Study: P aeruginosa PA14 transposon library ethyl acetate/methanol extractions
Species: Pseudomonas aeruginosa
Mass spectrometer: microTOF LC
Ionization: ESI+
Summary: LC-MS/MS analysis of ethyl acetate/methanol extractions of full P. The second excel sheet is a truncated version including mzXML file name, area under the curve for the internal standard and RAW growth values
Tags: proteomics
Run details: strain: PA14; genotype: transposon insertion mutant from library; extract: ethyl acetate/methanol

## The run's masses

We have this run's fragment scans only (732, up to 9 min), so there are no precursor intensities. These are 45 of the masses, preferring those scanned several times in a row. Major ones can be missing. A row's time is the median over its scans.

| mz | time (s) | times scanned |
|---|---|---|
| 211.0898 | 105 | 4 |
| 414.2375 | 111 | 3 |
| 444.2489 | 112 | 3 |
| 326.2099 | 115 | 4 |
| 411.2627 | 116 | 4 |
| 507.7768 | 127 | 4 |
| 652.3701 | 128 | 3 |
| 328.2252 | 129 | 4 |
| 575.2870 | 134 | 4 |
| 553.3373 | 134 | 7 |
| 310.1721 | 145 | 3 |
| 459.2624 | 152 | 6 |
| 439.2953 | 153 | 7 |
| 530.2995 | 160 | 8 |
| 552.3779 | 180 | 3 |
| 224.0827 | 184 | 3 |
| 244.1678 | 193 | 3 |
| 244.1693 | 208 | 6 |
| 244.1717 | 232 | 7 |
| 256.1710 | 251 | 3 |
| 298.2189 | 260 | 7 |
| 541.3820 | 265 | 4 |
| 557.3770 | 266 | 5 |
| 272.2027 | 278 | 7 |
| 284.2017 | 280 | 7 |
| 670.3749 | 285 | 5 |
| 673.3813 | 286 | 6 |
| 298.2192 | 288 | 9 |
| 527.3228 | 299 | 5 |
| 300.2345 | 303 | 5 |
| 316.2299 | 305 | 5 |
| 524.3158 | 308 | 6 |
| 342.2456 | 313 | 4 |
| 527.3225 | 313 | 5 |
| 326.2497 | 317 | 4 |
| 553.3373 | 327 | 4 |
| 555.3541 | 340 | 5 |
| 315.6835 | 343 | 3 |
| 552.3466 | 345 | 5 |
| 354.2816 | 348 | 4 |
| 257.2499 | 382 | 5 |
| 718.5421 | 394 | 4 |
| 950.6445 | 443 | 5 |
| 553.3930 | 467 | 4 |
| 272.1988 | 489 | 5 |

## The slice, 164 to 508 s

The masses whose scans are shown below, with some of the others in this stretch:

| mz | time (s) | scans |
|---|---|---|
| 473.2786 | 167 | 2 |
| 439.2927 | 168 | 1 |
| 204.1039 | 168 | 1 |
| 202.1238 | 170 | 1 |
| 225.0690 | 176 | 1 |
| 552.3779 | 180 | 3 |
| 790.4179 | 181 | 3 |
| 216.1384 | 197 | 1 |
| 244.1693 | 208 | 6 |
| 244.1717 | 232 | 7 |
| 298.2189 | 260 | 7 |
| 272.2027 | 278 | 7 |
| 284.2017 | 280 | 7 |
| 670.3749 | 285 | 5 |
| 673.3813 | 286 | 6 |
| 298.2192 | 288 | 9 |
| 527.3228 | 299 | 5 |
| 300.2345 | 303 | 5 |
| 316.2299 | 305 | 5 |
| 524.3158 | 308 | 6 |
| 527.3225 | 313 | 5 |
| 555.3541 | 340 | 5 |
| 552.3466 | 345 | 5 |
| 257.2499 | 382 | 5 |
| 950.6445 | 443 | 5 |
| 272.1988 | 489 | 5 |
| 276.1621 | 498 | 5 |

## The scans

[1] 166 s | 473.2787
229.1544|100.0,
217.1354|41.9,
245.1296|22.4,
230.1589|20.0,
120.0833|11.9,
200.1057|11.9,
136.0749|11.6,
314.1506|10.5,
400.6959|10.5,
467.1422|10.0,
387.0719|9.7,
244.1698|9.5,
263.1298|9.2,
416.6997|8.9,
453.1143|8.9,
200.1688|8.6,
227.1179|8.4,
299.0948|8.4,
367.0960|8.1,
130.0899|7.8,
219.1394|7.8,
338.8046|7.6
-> Ion C25H37N4O5+, likely [M+H]+ of C25H36N4O5; structure open. Estimated probability 0.89. Likely class: Polypeptides. A better scan would help confirm this.
Peak assignments: 136.0749 = C8H10NO+; 217.1354 = C13H17N2O+; 227.1179 = C14H15N2O+; 229.1544 = C11H21N2O3+; 244.1698 = C16H22NO+; 263.1298 = C15H19O4+; 299.0948 = C17H15O5+
Possible structures for C25H36N4O5 [M+H]+ (probability): CCC(C)C(NC(=O)C1CCCN1C(=O)C(Cc1ccccc1)NC(=O)C1CCCN1)C(=O)O (in silico): 15%; CC(C)CC(NC(=O)C1CCCN1C(=O)C(Cc1ccccc1)NC(=O)C1CCCN1)C(=O)O (in silico): 3%; not listed: 82%

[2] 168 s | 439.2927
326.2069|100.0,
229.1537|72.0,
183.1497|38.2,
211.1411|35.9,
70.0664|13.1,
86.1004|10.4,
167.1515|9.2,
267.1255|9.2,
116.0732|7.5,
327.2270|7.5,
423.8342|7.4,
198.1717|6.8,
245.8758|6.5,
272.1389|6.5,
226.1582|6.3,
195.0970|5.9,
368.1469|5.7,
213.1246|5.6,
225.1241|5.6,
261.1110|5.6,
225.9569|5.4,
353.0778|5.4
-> Ion formula probably C22H39N4O5+. Estimated probability 0.65.
Peak assignments: 70.0664 = C4H8N+; 183.1497 = C10H19N2O+; 195.0970 = C6H15N2O5+; 211.1411 = C6H19N4O4+; 213.1246 = C10H17N2O3+; 225.1241 = C11H17N2O3+; 226.1582 = C16H20N+; 229.1537 = C11H21N2O3+; 267.1255 = C14H19O5+; 326.2069 = C16H28N3O4+; 327.2270 = C17H31N2O4+
Possible structures for C22H38N4O5 [M+H]+ (probability): CC(C)CC(N)C(=O)N1CCCC1C(=O)N1CCCC1C(=O)NC(CC(C)C)C(=O)O: 6%; CCC(C)C(N)C(=O)N1CCCC1C(=O)N1CCCC1C(=O)NC(C(=O)O)C(C)CC (in silico): 4%; CCC(C)C(NC(=O)C1CCCN1C(=O)C1CCCN1C(=O)C(N)CC(C)C)C(=O)O (in silico): 3%; not listed: 87%

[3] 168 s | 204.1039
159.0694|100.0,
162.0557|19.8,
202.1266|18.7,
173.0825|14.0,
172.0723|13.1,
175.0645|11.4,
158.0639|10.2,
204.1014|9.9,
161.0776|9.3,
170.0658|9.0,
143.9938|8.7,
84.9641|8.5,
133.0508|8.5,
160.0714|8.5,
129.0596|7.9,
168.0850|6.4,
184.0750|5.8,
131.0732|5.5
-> Ion C12H14NO2+, likely [M+H]+ of C12H13NO2; structure open. A better scan would help confirm this. Estimated probability 0.77.
Peak assignments: 162.0557 = C9H8NO2+ (loss of C3H6); 204.1014 = precursor
Possible structures for C12H13NO2 [M+H]+ (probability): 1-hydroxy-2-propylquinolin-4-one, CCCc1cc(=O)c2ccccc2n1O: 37%; not listed: 63%

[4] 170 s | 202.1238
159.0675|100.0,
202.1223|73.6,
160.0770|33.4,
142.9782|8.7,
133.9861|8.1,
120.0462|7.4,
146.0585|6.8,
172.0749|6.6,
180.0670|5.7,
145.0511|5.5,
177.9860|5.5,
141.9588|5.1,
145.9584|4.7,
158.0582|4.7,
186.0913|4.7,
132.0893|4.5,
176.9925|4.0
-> Tentatively 2-butyl-1H-quinolin-4-one, CCCCc1cc(=O)c2ccccc2[nH]1 (C13H15NO, [M+H]+). Estimated probability 0.62. Likely class: Quinolines and derivatives.
Peak assignments: 120.0462 = C7H6NO+ (loss of C6H10); 146.0585 = C9H8NO+ (loss of C4H8); 158.0582 = C10H8NO+ (loss of C3H8); 160.0770 = C10H10NO+ (loss of C3H6); 172.0749 = C11H10NO+ (loss of C2H6); 186.0913 = C12H12NO+ (loss of CH4); 202.1223 = precursor
Possible structures for C13H15NO [M+H]+ (probability): 2-butyl-1H-quinolin-4-one, CCCCc1cc(=O)c2ccccc2[nH]1: 62%; 2-(2-methylpropyl)-1H-quinolin-4-one, CC(C)Cc1cc(=O)c2ccccc2[nH]1: 6%; 3-butyl-1H-quinolin-4-one, CCCCc1c[nH]c2ccccc2c1=O: 3%; not listed: 29%

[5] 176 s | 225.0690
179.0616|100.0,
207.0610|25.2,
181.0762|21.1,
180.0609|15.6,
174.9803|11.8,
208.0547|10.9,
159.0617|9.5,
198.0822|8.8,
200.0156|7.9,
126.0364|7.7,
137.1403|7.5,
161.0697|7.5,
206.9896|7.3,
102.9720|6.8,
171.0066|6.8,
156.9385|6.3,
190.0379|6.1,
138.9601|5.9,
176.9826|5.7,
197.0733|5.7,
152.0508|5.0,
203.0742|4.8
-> Likely phenazine-1-carboxylic acid, O=C(O)c1cccc2nc3ccccc3nc12 or a close isomer (C13H8N2O2, [M+H]+). A better scan would help confirm this. Estimated probability 0.74.
Peak assignments: 152.0508 = C11H6N+ (loss of C2H3NO2); 179.0616 = C12H7N2+ (loss of CH2O2); 181.0762 = C12H9N2+ (loss of CO2)
Possible structures for C13H8N2O2 [M+H]+ (probability): phenazine-1-carboxylic acid, O=C(O)c1cccc2nc3ccccc3nc12: 35%; not listed: 65%

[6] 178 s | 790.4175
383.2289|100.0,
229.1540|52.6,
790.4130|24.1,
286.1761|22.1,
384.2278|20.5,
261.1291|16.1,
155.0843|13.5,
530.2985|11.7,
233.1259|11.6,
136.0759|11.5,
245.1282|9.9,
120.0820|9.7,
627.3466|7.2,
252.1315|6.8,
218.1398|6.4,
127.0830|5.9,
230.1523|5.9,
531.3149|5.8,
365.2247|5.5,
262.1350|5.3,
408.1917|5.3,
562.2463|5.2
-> Tentatively CCC(C)C(NC(=O)C1CCCN1C(=O)CNC(=O)C1CCCN1C(=O)C(Cc1ccccc1)NC(=O)C1CCCN1C(=O)C(N)Cc1ccc(O)cc1)C(=O)O or a related isomer (C41H55N7O9, [M+H]+). Estimated probability 0.67.
Peak assignments: 120.0820 = C8H10N+; 136.0759 = C8H10NO+; 155.0843 = C12H11+; 229.1540 = C11H21N2O3+; 245.1282 = C14H17N2O2+; 790.4130 = precursor

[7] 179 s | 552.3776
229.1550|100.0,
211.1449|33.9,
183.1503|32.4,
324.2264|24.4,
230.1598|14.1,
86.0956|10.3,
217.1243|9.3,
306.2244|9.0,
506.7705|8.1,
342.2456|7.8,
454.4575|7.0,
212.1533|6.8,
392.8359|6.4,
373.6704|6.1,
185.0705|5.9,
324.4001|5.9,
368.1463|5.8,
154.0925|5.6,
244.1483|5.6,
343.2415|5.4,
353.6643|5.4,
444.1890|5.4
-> Ion C28H50N5O6+, likely [M+H]+ of C28H49N5O6; structure open. Estimated probability 0.73.
Peak assignments: 86.0956 = C5H12N+; 183.1503 = C10H19N2O+; 185.0705 = C11H9N2O+; 211.1449 = C11H19N2O2+; 217.1243 = C14H17O2+; 229.1550 = C11H21N2O3+; 306.2244 = C15H32NO5+; 342.2456 = C22H32NO2+
Possible structures for C28H49N5O6 [M+H]+ (probability): CC(C)CC(N)C(=O)N1CCCC1C(=O)NC(CC(C)C)C(=O)N1CCCC1C(=O)NC(CC(C)C)C(=O)O: 15%; CCC(C)C(N)C(=O)N1CCCC1C(=O)NC(C(=O)N1CCCC1C(=O)NC(C(=O)O)C(C)CC)C(C)CC (in silico): 3%; not listed: 82%

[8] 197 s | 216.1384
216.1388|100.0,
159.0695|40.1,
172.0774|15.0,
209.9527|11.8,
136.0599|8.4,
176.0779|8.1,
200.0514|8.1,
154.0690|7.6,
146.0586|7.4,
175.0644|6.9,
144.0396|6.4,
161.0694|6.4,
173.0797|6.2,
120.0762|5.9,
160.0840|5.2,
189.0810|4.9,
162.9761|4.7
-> Ion C14H18NO+, likely [M+H]+ of C14H17NO; structure open.

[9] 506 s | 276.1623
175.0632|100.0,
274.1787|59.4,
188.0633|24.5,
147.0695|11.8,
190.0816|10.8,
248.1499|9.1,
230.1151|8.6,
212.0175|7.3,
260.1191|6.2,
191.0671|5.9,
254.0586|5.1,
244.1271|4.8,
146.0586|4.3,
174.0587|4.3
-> Ion C16H22NO3+, likely [M+H]+ of C16H21NO3; structure open. A better scan would help confirm this. Estimated probability 0.74.
Peak assignments: 146.0586 = C9H8NO+; 230.1151 = C14H16NO2+ (loss of C2H6O)
Possible structures (probability): 2-heptyl-1,3-dihydroxyquinolin-4-one, CCCCCCCc1c(O)c(=O)c2ccccc2n1O as [M+H]+: 10%; 1-hydroxy-2-(7-hydroxyheptyl)quinolin-1-ium-4-ol, OCCCCCCCc1cc(O)c2ccccc2[n+]1O as [M+H]+: 8%; 3-hydroxy-2-(7-hydroxyheptyl)-1H-quinolin-4-one, OCCCCCCCc1nc2ccccc2c(O)c1O as [M+H]+ (in silico): 8%; not listed: 74%

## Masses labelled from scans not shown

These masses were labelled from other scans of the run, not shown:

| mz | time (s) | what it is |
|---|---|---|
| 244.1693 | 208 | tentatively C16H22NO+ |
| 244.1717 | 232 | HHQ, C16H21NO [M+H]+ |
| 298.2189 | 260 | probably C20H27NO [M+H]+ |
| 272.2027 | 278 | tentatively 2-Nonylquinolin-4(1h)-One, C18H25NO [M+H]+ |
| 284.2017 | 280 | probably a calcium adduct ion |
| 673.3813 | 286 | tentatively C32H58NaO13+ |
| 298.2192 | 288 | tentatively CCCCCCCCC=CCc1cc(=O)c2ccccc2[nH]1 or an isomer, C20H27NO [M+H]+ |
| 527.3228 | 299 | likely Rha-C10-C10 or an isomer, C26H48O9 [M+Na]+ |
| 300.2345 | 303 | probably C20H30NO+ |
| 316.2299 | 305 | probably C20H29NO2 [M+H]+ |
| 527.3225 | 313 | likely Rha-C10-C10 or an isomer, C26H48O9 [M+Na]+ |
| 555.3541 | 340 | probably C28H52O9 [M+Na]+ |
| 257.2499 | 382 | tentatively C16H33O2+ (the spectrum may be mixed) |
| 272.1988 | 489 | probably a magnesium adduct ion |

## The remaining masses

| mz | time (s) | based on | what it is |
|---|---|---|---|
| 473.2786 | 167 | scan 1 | probably C25H36N4O5 [M+H]+ |
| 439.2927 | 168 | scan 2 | tentatively C22H39N4O5+ |
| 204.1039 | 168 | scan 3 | probably C12H13NO2 [M+H]+ |
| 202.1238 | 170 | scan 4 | tentatively 2-butyl-1H-quinolin-4-one, C13H15NO [M+H]+ |
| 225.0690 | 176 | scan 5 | likely phenazine-1-carboxylic acid or an isomer, C13H8N2O2 [M+H]+ |
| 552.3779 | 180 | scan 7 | probably C28H49N5O6 [M+H]+ |
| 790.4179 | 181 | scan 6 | tentatively CCC(C)C(NC(=O)C1CCCN1C(=O)CNC(=O)C1CCCN1C(=O)C(Cc1ccccc1)NC(=O)C1CCCN1C(=O)C(N)Cc1ccc(O)cc1)C(=O)O or an isomer, C41H55N7O9 [M+H]+ |
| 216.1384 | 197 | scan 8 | probably C14H17NO [M+H]+ |
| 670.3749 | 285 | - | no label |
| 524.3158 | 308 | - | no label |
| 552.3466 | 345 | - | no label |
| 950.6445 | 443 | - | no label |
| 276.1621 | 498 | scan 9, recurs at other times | probably C16H21NO3 [M+H]+ (perhaps background, or a peak's tail) |